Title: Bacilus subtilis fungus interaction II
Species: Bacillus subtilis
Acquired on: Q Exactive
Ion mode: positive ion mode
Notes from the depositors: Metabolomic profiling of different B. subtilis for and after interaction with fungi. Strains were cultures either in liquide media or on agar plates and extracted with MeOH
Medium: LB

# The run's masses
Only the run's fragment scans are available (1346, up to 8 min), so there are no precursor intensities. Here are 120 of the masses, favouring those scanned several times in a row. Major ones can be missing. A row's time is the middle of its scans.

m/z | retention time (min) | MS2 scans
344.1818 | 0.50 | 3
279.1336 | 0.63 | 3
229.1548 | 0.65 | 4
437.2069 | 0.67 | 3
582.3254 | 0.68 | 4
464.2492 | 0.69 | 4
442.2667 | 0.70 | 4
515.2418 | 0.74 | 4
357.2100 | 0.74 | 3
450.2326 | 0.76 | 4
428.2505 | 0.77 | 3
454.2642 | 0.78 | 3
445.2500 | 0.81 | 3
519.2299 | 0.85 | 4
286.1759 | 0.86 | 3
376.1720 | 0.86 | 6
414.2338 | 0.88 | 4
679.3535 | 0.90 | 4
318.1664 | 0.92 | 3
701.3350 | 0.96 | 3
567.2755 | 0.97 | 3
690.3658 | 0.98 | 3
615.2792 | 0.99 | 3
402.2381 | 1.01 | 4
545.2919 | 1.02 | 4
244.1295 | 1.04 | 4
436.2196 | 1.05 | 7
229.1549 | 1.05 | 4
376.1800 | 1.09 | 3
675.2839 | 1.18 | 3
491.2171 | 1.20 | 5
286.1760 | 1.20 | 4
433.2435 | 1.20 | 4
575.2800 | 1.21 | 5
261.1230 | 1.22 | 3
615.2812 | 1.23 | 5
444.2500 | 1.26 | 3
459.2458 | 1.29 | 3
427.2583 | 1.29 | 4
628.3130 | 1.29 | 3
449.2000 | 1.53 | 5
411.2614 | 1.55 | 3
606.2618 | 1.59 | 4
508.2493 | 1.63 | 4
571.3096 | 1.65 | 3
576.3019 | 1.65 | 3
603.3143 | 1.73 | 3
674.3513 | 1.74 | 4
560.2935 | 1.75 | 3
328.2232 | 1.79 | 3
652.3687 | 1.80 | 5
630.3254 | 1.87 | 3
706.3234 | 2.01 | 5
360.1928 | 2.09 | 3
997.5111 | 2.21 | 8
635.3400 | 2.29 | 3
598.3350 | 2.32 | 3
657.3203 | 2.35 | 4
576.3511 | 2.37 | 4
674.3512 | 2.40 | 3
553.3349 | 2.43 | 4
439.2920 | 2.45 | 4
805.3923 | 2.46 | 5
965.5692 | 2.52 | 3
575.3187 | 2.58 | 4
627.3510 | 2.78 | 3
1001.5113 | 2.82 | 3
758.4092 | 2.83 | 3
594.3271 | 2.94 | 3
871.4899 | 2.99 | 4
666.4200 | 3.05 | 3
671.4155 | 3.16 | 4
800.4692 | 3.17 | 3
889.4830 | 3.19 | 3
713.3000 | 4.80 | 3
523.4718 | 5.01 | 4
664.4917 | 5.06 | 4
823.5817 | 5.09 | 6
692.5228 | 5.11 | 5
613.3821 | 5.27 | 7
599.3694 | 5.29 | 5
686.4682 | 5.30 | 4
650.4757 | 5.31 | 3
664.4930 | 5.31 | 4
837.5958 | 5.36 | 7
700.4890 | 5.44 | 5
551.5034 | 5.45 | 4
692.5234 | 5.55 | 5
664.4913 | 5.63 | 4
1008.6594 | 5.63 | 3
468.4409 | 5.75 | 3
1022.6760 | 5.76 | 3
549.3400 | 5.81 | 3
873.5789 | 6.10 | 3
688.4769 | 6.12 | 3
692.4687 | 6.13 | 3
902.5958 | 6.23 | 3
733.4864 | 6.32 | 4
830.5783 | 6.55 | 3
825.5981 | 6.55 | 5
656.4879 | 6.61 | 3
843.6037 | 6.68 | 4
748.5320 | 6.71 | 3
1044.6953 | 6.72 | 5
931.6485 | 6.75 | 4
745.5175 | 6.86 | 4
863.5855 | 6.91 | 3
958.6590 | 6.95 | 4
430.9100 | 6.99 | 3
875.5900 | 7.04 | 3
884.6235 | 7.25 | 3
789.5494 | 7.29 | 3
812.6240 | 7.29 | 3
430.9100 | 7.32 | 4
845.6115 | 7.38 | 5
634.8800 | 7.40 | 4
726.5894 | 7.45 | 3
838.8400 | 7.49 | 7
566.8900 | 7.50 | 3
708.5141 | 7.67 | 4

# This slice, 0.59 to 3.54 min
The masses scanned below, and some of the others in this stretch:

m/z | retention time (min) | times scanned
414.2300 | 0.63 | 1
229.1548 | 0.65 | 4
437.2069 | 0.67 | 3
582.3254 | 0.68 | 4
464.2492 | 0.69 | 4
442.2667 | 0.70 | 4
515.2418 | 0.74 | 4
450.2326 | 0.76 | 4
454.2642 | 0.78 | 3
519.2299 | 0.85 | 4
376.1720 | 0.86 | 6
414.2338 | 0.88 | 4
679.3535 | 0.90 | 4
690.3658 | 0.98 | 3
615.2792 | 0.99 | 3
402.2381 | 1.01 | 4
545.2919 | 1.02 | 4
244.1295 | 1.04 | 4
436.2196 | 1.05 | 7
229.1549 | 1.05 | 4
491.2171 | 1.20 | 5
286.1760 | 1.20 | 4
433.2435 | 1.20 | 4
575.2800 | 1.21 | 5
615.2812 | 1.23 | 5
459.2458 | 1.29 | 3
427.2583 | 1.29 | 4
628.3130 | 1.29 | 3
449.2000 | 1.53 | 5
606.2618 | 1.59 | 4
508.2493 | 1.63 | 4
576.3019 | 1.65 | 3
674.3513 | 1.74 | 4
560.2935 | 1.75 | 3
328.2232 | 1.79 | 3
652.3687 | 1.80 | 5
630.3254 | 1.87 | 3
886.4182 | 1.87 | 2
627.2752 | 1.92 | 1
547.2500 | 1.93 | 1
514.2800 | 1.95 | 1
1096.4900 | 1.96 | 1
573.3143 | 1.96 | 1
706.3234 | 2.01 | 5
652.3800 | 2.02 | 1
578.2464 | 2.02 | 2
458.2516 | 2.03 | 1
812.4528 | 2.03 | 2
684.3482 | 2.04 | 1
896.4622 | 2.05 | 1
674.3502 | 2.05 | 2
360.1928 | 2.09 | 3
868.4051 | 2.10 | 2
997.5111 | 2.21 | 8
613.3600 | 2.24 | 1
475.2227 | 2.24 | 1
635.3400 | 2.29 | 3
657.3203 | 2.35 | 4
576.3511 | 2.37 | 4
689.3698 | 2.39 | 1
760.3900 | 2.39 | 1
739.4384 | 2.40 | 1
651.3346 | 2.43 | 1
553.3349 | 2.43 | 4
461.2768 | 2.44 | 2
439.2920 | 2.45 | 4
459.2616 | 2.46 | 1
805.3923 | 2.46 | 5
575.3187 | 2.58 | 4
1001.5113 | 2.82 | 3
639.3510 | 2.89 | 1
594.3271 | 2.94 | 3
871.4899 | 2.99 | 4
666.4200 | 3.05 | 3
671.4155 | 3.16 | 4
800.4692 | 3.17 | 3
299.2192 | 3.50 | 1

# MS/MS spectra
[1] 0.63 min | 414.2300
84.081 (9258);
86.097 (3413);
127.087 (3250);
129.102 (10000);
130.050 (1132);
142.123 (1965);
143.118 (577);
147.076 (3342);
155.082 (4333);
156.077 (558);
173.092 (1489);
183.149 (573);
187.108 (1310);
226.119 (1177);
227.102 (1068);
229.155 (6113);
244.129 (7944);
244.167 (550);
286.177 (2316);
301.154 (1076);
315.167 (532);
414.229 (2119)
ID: Small ions: 173.092 C7H13N2O3+, 147.076 C5H11N2O3+, 143.118 C7H15N2O+, 142.123 C8H16NO+, 130.050 C5H8NO3+, 86.097 C5H12N+, 84.081 C5H10N+.

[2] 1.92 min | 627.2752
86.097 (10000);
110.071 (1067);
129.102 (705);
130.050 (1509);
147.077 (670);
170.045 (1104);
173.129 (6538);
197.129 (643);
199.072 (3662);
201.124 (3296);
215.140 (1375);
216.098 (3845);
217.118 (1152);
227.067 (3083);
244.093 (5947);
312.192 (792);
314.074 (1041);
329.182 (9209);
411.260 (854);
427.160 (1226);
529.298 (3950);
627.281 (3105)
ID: C23H44N6O12P+; most likely C23H43N6O12P as [M+H]+. No structure assigned. Confidence 0.72.
Peak formulas, by exact mass:
- 86.097 = C5H12N+
- 110.071 = C5H8N3+
- 129.102 = C6H13N2O+
- 130.050 = C5H8NO3+
- 147.077 = C5H11N2O3+
- 173.129 = C8H17N2O2+
- 215.140 = C10H19N2O3+
- 216.098 = C8H14N3O4+
- 244.093 = C9H14N3O5+
- 529.298 = C23H41N6O8+ (loss of H3PO4)
- 627.281 = C23H44N6O12P+ (precursor)

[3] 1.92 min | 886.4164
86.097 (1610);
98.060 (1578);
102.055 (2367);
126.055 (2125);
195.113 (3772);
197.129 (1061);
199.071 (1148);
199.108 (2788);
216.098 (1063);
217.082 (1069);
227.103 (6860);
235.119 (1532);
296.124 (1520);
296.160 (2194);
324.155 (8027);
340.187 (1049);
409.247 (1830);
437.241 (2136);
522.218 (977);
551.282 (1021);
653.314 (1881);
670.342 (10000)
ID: Small ions: 102.055 C4H8NO2+, 86.097 C5H12N+.

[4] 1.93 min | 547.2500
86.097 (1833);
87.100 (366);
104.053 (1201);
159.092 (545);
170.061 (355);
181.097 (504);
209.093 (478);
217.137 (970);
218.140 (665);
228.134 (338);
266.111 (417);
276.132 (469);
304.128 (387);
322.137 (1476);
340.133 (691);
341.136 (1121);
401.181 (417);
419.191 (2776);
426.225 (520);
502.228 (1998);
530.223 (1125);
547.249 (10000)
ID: C23H36N6NaO8+; most likely C23H36N6O8 as [M+Na]+. No structure assigned. Confidence 0.82.
Peak formulas, by exact mass:
- 86.097 = C5H12N+
- 159.092 = C10H11N2+
- 170.061 = C11H8NO+
- 181.097 = C9H13N2O2+
- 218.140 = C11H16N5+
- 228.134 = C10H18N3O3+
- 304.128 = C13H19N3NaO4+
- 426.225 = C20H32N3O7+
- 502.228 = C22H33N5NaO7+ (loss of CH3NO)
- 530.223 = C23H33N5NaO8+ (loss of NH3)
- 547.249 = C23H36N6NaO8+ (precursor)

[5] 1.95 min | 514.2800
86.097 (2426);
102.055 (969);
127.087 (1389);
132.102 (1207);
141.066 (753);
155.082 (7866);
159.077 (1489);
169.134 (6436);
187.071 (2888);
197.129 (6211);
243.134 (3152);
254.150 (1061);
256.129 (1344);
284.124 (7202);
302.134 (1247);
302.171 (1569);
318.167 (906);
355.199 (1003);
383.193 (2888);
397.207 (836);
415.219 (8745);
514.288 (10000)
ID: Small ions: 159.077 C6H11N2O3+, 155.082 C7H11N2O2+, 141.066 C6H9N2O2+, 102.055 C4H8NO2+, 86.097 C5H12N+.

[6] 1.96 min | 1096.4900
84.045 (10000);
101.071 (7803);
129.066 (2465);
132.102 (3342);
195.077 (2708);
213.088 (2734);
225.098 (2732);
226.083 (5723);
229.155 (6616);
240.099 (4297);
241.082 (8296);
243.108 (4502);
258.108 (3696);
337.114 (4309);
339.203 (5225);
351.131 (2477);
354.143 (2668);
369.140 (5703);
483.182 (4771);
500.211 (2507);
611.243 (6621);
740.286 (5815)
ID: Small ions: 132.102 C6H14NO2+, 129.066 C5H9N2O2+, 101.071 C4H9N2O+, 84.045 C4H6NO+.

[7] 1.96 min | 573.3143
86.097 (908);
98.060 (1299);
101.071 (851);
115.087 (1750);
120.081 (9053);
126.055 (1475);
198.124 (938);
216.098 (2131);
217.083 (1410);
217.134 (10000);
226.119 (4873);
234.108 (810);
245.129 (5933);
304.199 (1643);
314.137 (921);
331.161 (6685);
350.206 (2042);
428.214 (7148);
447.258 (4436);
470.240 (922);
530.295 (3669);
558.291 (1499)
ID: Tentatively NC(N)=NCCCC(N)C(=O)NCC(=O)N1CCCC1C(=O)NC(Cc1ccccc1)C(=O)N1CCCC1C(=O)O or a related isomer (C27H40N8O6, [M+H]+). Confidence 0.51. Likely class: Polypeptides. This scan alone may not settle the call.
Structure candidates for C27H40N8O6 [M+H]+, most likely first:
- NC(N)=NCCCC(N)C(=O)NCC(=O)N1CCCC1C(=O)NC(Cc1ccccc1)C(=O)N1CCCC1C(=O)O (13%)
- not listed (87%)
Peak formulas, by exact mass:
- 86.097 = C5H12N+
- 98.060 = C5H8NO+
- 101.071 = C4H9N2O+
- 115.087 = C5H11N2O+
- 120.081 = C8H10N+
- 126.055 = C6H8NO2+
- 198.124 = C9H16N3O2+
- 217.134 = C13H17N2O+
- 226.119 = C10H16N3O3+
- 234.108 = C8H16N3O5+
- 245.129 = C14H17N2O2+
- 304.199 = C12H26N5O4+
- 350.206 = C13H28N5O6+
- 428.214 = C16H28N8O6+•
- 470.240 = C24H32N5O5+
- 558.291 = C26H38N8O6+•

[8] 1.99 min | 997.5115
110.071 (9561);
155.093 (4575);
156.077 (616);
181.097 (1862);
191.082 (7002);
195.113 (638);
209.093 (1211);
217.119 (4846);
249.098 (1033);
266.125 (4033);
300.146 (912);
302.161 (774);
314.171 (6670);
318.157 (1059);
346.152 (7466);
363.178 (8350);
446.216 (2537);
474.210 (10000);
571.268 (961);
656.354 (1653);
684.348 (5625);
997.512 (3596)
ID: Best ion formula, uncertain: C46H69N12O13+. Confidence 0.57.
Peak formulas, by exact mass:
- 110.071 = C5H8N3+
- 155.093 = C6H11N4O+
- 156.077 = C6H10N3O2+
- 181.097 = C9H13N2O2+
- 191.082 = C10H11N2O2+
- 195.113 = C10H15N2O2+
- 209.093 = C10H13N2O3+
- 314.171 = C14H24N3O5+
- 997.512 = C46H69N12O13+ (precursor)

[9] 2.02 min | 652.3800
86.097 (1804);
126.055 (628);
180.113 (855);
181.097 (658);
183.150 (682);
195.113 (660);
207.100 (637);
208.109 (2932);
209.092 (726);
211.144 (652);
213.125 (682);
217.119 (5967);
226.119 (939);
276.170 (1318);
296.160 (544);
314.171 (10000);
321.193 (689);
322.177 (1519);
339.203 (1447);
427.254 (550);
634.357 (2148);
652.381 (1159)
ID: Small ions: 126.055 C6H8NO2+, 86.097 C5H12N+.

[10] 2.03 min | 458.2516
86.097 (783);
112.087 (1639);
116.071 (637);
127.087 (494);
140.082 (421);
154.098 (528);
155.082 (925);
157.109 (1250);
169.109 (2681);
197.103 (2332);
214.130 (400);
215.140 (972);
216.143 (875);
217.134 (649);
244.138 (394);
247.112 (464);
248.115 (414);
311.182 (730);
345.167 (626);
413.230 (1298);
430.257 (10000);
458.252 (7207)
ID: Best ion formula, uncertain: C22H32N7O4+. Confidence 0.71.
Peak formulas, by exact mass:
- 86.097 = C5H12N+
- 112.087 = C5H10N3+
- 116.071 = C5H10NO2+
- 127.087 = C6H11N2O+
- 140.082 = C6H10N3O+
- 154.098 = C7H12N3O+
- 155.082 = C7H11N2O2+
- 157.109 = C6H13N4O+
- 169.109 = C7H13N4O+
- 197.103 = C8H13N4O2+
- 214.130 = C8H16N5O2+
- 215.140 = C10H19N2O3+
- 217.134 = C13H17N2O+
- 248.115 = C11H14N5O2+
- 311.182 = C13H23N6O3+
- 345.167 = C16H21N6O3+
- 413.230 = C21H29N6O3+ (loss of CH3NO)
- 430.257 = C21H32N7O3+ (loss of CO)
- 458.252 = C22H32N7O4+ (precursor)

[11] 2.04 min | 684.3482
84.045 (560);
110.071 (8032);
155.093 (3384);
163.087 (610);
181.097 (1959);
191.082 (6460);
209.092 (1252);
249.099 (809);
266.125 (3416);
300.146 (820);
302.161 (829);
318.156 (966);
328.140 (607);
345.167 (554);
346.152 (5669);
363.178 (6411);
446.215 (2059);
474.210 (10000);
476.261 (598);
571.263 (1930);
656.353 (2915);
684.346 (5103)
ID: Best ion formula, uncertain: C32H46N9O8+. Confidence 0.64.
Peak formulas, by exact mass:
- 84.045 = C4H6NO+
- 110.071 = C5H8N3+
- 155.093 = C6H11N4O+
- 163.087 = C9H11N2O+
- 181.097 = C9H13N2O2+
- 191.082 = C10H11N2O2+
- 209.092 = C10H13N2O3+
- 249.099 = C11H13N4O3+
- 476.261 = C22H34N7O5+
- 571.263 = C26H35N8O7+
- 656.353 = C31H46N9O7+ (loss of CO)
- 684.346 = C32H46N9O8+ (precursor)

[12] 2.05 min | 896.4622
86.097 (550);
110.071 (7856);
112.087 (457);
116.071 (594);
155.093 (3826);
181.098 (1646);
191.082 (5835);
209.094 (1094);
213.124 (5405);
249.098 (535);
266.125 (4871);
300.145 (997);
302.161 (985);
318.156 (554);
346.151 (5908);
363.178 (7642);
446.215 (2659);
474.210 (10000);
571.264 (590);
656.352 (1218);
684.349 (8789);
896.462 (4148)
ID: Small ions: 116.071 C5H10NO2+, 86.097 C5H12N+.

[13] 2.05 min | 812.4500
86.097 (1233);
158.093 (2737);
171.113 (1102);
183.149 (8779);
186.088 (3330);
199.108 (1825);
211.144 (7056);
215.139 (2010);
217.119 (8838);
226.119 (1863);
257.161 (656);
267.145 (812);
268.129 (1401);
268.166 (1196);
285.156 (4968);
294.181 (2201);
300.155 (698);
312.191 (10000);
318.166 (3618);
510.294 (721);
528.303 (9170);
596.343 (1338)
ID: Best ion formula, uncertain: C36H62N9O12+. Confidence 0.74.
Peak formulas, by exact mass:
- 86.097 = C5H12N+
- 158.093 = C6H12N3O2+
- 171.113 = C8H15N2O2+
- 183.149 = C10H19N2O+
- 186.088 = C7H12N3O3+
- 199.108 = C9H15N2O3+
- 211.144 = C11H19N2O2+
- 215.139 = C10H19N2O3+
- 226.119 = C10H16N3O3+
- 257.161 = C11H21N4O3+
- 268.166 = C13H22N3O3+
- 294.181 = C15H24N3O3+
- 300.155 = C13H22N3O5+
- 312.191 = C15H26N3O4+

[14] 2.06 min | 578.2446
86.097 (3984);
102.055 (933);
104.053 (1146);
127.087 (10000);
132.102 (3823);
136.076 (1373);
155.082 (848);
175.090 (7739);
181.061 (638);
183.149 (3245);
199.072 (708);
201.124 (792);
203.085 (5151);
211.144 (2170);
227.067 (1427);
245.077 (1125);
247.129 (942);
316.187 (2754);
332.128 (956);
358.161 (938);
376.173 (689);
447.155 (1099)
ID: Small ions: 132.102 C6H14NO2+, 102.055 C4H8NO2+, 86.097 C5H12N+.

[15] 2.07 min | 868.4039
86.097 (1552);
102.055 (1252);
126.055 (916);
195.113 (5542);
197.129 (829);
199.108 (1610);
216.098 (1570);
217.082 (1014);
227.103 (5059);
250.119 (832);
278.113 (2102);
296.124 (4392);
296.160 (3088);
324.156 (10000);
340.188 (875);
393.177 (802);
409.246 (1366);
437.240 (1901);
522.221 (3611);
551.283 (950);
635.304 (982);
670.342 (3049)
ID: C37H58N9O15+; most likely C37H57N9O15 as [M+H]+. No structure assigned. Confidence 0.81.
Peak formulas, by exact mass:
- 86.097 = C5H12N+
- 102.055 = C4H8NO2+
- 126.055 = C6H8NO2+
- 195.113 = C10H15N2O2+
- 197.129 = C10H17N2O2+
- 199.108 = C9H15N2O3+
- 216.098 = C8H14N3O4+
- 217.082 = C8H13N2O5+
- 250.119 = C12H16N3O3+
- 278.113 = C13H16N3O4+
- 296.124 = C13H18N3O5+
- 296.160 = C14H22N3O4+

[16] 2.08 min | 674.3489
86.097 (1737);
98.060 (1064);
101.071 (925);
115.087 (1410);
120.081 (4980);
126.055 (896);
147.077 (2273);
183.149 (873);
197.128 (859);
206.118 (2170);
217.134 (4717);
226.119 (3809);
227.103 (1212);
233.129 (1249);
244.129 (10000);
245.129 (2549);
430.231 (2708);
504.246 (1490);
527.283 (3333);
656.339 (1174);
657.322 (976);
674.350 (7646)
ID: Best ion formula, uncertain: C32H48N7O9+. Confidence 0.54.
Structure candidates for C32H47N7O9 [M+H]+, most likely first:
- CC(C)C(NC(=O)C(CO)NC(=O)C(CCC(N)=O)NC(=O)C1CCCN1C(=O)C1CCCN1C(=O)C(N)Cc1ccccc1)C(=O)O (33%)
- not listed (67%)
Peak formulas, by exact mass:
- 86.097 = C5H12N+
- 98.060 = C5H8NO+
- 101.071 = C4H9N2O+
- 115.087 = C5H11N2O+
- 120.081 = C8H10N+
- 126.055 = C6H8NO2+
- 147.077 = C5H11N2O3+
- 183.149 = C10H19N2O+
- 197.128 = C10H17N2O2+
- 206.118 = C12H16NO2+
- 217.134 = C13H17N2O+
- 226.119 = C10H16N3O3+
- 227.103 = C10H15N2O4+
- 233.129 = C13H17N2O2+
- 245.129 = C14H17N2O2+
- 430.231 = C18H32N5O7+
- 504.246 = C24H34N5O7+
- 527.283 = C23H39N6O8+
- 656.339 = C32H46N7O8+ (loss of H2O)
- 657.322 = C32H45N6O9+ (loss of NH3)
- 674.350 = C32H48N7O9+ (precursor)

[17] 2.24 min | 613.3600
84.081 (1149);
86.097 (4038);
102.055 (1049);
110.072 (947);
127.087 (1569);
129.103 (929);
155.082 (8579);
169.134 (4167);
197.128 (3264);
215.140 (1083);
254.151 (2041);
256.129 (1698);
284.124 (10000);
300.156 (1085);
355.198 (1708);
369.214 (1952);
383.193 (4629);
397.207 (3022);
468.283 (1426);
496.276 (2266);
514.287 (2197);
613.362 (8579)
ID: Small ions: 169.134 C9H17N2O+, 155.082 C7H11N2O2+, 129.103 C6H13N2O+, 102.055 C4H8NO2+, 86.097 C5H12N+, 84.081 C5H10N+.

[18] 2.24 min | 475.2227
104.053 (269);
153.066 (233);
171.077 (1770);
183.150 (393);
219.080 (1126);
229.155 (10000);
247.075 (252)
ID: The ion is C20H35N4O7S+. Confidence 1.00.
Peak formulas, by exact mass:
- 171.077 = C7H11N2O3+
- 229.155 = C11H21N2O3+

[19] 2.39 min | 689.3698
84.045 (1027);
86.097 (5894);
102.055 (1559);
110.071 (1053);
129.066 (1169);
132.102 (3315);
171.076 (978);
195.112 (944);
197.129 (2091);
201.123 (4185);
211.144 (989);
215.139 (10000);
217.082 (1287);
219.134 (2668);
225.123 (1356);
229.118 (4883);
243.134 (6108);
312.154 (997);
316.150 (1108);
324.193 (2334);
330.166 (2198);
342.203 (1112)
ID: Small ions: 171.076 C7H11N2O3+, 129.066 C5H9N2O2+, 110.071 C5H8N3+, 102.055 C4H8NO2+, 86.097 C5H12N+, 84.045 C4H6NO+.

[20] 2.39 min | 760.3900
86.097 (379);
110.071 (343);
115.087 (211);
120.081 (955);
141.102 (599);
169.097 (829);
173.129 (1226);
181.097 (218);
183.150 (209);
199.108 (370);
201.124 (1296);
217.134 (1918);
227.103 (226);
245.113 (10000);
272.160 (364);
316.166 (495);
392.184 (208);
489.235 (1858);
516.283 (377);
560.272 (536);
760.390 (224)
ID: C36H54N7O11+; most likely C36H53N7O11 as [M+H]+. No structure assigned. Confidence 0.92. Likely class: Polypeptides.
Peak formulas, by exact mass:
- 120.081 = C8H10N+
- 141.102 = C7H13N2O+
- 169.097 = C8H13N2O2+
- 173.129 = C8H17N2O2+
- 201.124 = C9H17N2O3+
- 217.134 = C13H17N2O+
- 245.113 = C10H17N2O5+
- 316.166 = C17H22N3O3+
- 560.272 = C27H38N5O8+
- 760.390 = C36H54N7O11+ (precursor)

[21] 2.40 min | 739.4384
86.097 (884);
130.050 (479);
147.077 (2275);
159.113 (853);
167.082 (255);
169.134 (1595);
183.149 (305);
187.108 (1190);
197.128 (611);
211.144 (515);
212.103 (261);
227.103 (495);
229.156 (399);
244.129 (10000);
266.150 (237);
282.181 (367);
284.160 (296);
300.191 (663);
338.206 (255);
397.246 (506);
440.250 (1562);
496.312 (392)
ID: C34H59N8O10+; most likely C34H58N8O10 as [M+H]+. No structure assigned. Confidence 0.93.
Peak formulas, by exact mass:
- 86.097 = C5H12N+
- 130.050 = C5H8NO3+
- 147.077 = C5H11N2O3+
- 159.113 = C7H15N2O2+
- 169.134 = C9H17N2O+
- 187.108 = C8H15N2O3+
- 197.128 = C10H17N2O2+
- 211.144 = C11H19N2O2+
- 227.103 = C10H15N2O4+
- 244.129 = C10H18N3O4+
- 300.191 = C14H26N3O4+

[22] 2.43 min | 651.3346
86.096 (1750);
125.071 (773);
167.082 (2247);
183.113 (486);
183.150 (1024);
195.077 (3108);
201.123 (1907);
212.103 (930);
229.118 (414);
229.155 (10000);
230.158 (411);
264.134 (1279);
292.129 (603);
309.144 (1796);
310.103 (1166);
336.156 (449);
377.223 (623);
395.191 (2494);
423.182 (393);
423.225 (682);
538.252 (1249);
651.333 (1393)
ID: The ion is C30H47N6O10+. Another ion of the same compound would help confirm this. Confidence 0.96.
Peak formulas, by exact mass:
- 86.096 = C5H12N+
- 125.071 = C6H9N2O+
- 167.082 = C8H11N2O2+
- 183.113 = C9H15N2O2+
- 183.150 = C10H19N2O+
- 195.077 = C9H11N2O3+
- 201.123 = C9H17N2O3+
- 212.103 = C9H14N3O3+
- 229.118 = C10H17N2O4+
- 229.155 = C11H21N2O3+
- 264.134 = C13H18N3O3+
- 292.129 = C14H18N3O4+
- 309.144 = C15H21N2O5+
- 310.103 = C13H16N3O6+
- 336.156 = C16H22N3O5+
- 377.223 = C24H29N2O2+
- 538.252 = C24H36N5O9+
- 651.333 = C30H47N6O10+ (precursor)

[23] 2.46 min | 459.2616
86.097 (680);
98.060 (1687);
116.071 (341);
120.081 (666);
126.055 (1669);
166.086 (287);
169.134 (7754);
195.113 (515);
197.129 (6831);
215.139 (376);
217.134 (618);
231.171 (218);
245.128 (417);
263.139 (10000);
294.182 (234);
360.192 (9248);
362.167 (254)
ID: C24H35N4O5+; most likely C24H34N4O5 as [M+H]+. No structure assigned. Confidence 1.00. Likely class: Polypeptides.
Structure candidates for C24H34N4O5 [M+H]+, most likely first:
- CC(C)C(N)C(=O)N1CCCC1C(=O)N1CCCC1C(=O)NC(Cc1ccccc1)C(=O)O (in silico) (21%)
- not listed (79%)
Peak formulas, by exact mass:
- 86.097 = C5H12N+
- 98.060 = C5H8NO+
- 120.081 = C8H10N+
- 126.055 = C6H8NO2+
- 169.134 = C9H17N2O+
- 195.113 = C10H15N2O2+
- 197.129 = C10H17N2O2+
- 217.134 = C13H17N2O+
- 245.128 = C14H17N2O2+
- 263.139 = C14H19N2O3+
- 360.192 = C19H26N3O4+ (loss of C5H9NO)

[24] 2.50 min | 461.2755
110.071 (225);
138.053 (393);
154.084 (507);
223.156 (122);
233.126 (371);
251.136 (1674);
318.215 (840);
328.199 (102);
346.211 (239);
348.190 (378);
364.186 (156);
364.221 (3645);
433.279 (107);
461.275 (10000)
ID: C22H38N4NaO5+; most likely C22H38N4O5 as [M+Na]+. No structure assigned. Confidence 1.00. Likely class: Polypeptides.
Structure candidates for C22H38N4O5 [M+Na]+, most likely first:
- CC(C)CC(N)C(=O)N1CCCC1C(=O)NC(CC(C)C)C(=O)N1CCCC1C(=O)O (in silico) (7%)
- CCC(C)C(NC(=O)C1CCCN1C(=O)C(N)CC(C)C)C(=O)N1CCCC1C(=O)O (in silico) (5%)
- CCC(C)C(N)C(=O)N1CCCC1C(=O)NC(CC(C)C)C(=O)N1CCCC1C(=O)O (in silico) (3%)
- not listed (85%)
Peak formulas, by exact mass:
- 110.071 = C5H8N3+
- 138.053 = C5H9NNaO2+
- 154.084 = C6H13NNaO2+
- 233.126 = C11H18N2NaO2+
- 318.215 = C16H29N3NaO2+
- 346.211 = C17H29N3NaO3+
- 348.190 = C16H27N3NaO4+
- 364.221 = C17H31N3NaO4+ (loss of C5H7NO)
- 461.275 = C22H38N4NaO5+ (precursor)

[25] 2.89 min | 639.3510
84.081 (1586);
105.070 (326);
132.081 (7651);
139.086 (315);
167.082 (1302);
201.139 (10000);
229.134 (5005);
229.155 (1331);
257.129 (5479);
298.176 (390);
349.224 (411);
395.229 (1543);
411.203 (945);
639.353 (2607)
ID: C33H47N6O7+; most likely C33H46N6O7 as [M+H]+. No structure assigned. Confidence 0.97.
Peak formulas, by exact mass:
- 84.081 = C5H10N+
- 132.081 = C9H10N+
- 167.082 = C8H11N2O2+
- 201.139 = C13H17N2+
- 229.134 = C14H17N2O+
- 229.155 = C11H21N2O3+
- 257.129 = C15H17N2O2+
- 395.229 = C19H31N4O5+
- 411.203 = C22H27N4O4+
- 639.353 = C33H47N6O7+ (precursor)

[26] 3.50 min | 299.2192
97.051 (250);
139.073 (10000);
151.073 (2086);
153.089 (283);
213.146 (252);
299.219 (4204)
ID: C13H27N6O2+; most likely C13H26N6O2 as [M+H]+. No structure assigned. Confidence 0.98. Likely class: Triazines.
Structure candidates for C13H26N6O2 [M+H]+, most likely first:
- 2-N,4-N-bis(butoxymethyl)-1,3,5-triazine-2,4,6-triamine, CCCCOCNc1nc(N)nc(NCOCCCC)n1 (42%)
- 2-N,2-N-bis(butoxymethyl)-1,3,5-triazine-2,4,6-triamine, CCCCOCN(COCCCC)c1nc(N)nc(N)n1 (22%)
- not listed (36%)

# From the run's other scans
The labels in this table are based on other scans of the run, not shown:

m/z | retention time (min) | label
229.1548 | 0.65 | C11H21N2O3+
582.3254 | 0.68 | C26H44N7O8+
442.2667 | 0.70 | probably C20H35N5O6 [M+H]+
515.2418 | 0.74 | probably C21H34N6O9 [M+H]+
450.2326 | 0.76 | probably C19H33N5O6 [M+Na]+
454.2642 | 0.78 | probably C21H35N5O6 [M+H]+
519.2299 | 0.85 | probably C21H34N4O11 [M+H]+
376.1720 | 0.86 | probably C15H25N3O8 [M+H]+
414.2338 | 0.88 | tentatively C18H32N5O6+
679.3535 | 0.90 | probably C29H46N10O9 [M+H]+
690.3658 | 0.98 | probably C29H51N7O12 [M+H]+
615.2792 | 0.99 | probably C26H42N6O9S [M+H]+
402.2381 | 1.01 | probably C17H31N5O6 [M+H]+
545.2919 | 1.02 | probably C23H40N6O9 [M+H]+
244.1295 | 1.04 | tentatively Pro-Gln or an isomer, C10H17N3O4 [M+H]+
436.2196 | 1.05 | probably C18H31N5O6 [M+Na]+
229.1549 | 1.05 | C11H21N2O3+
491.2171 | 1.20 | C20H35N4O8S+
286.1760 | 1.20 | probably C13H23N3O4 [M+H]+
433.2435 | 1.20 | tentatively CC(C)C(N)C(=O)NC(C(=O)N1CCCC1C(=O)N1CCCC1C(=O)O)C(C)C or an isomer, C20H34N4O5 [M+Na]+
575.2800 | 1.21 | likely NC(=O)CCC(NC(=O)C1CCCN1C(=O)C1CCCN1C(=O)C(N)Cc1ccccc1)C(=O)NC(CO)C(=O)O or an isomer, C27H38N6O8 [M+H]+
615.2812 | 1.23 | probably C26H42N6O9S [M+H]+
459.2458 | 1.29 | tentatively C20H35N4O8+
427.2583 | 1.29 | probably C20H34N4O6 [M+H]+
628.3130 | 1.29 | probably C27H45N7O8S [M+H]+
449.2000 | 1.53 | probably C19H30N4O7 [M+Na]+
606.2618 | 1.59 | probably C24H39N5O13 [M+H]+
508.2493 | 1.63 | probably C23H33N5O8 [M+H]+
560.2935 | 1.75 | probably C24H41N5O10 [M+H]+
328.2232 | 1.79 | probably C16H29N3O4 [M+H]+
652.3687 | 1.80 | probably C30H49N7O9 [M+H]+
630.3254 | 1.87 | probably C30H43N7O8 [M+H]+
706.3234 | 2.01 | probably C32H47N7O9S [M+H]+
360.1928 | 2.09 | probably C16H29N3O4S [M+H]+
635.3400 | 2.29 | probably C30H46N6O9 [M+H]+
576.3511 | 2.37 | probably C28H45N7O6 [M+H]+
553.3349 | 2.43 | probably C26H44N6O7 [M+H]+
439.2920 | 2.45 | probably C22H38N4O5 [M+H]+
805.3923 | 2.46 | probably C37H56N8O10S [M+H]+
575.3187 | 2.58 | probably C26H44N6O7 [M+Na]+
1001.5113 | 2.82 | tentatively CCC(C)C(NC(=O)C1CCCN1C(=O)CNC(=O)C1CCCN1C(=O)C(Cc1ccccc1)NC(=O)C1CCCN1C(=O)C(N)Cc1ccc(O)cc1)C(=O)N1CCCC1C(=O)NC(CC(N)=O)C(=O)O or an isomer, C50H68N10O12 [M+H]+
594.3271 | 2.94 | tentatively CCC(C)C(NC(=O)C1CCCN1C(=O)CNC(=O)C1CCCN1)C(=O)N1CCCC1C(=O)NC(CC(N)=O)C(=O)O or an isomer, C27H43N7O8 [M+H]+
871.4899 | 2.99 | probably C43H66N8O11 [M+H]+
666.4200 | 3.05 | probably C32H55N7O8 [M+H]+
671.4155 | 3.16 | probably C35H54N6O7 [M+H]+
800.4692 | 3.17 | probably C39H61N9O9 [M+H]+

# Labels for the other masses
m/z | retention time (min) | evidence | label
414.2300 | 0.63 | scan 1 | not assigned
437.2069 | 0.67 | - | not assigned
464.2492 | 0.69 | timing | probably [M+Na]+ of the molecule that gives 442.2667 (C20H35N5O6)
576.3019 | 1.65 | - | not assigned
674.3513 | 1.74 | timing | probably [M+Na]+ of the molecule that gives 652.3687 (C30H49N7O9)
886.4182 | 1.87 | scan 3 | not assigned
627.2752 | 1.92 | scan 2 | probably C23H43N6O12P [M+H]+
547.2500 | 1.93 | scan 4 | probably C23H36N6O8 [M+Na]+
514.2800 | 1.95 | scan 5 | not assigned
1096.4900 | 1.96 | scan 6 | not assigned
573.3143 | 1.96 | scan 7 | tentatively NC(N)=NCCCC(N)C(=O)NCC(=O)N1CCCC1C(=O)NC(Cc1ccccc1)C(=O)N1CCCC1C(=O)O or an isomer, C27H40N8O6 [M+H]+
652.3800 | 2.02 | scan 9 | not assigned
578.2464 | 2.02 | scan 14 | not assigned
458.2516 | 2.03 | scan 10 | tentatively C22H32N7O4+
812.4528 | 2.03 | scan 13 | tentatively C36H62N9O12+
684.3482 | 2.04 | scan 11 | tentatively C32H46N9O8+
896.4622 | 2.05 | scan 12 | not assigned
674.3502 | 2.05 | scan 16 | tentatively C32H48N7O9+
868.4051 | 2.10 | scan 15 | probably C37H57N9O15 [M+H]+
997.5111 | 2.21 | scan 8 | tentatively C46H69N12O13+
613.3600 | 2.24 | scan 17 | not assigned
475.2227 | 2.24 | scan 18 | C20H35N4O7S+
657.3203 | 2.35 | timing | probably [M+Na]+ of the molecule that gives 635.3400 (C30H46N6O9)
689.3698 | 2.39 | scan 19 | not assigned
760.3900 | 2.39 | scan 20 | probably C36H53N7O11 [M+H]+
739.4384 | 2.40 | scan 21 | probably C34H58N8O10 [M+H]+
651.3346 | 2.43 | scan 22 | probably C30H47N6O10+
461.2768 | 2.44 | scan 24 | probably C22H38N4O5 [M+Na]+
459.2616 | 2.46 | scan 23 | probably C24H34N4O5 [M+H]+
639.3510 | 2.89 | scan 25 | probably C33H46N6O7 [M+H]+
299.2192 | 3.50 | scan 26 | probably C13H26N6O2 [M+H]+

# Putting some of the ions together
- At 0.70 min, 2 masses probably come from one molecule, C20H35N5O6: 442.2667 [M+H]+ and 464.2492 [M+Na]+.
- At 1.80 min, 2 masses probably come from one molecule, C30H49N7O9: 652.3687 [M+H]+ and 674.3513 [M+Na]+.
- At 2.29 min, 2 masses probably come from one molecule, C30H46N6O9: 635.3400 [M+H]+ and 657.3203 [M+Na]+.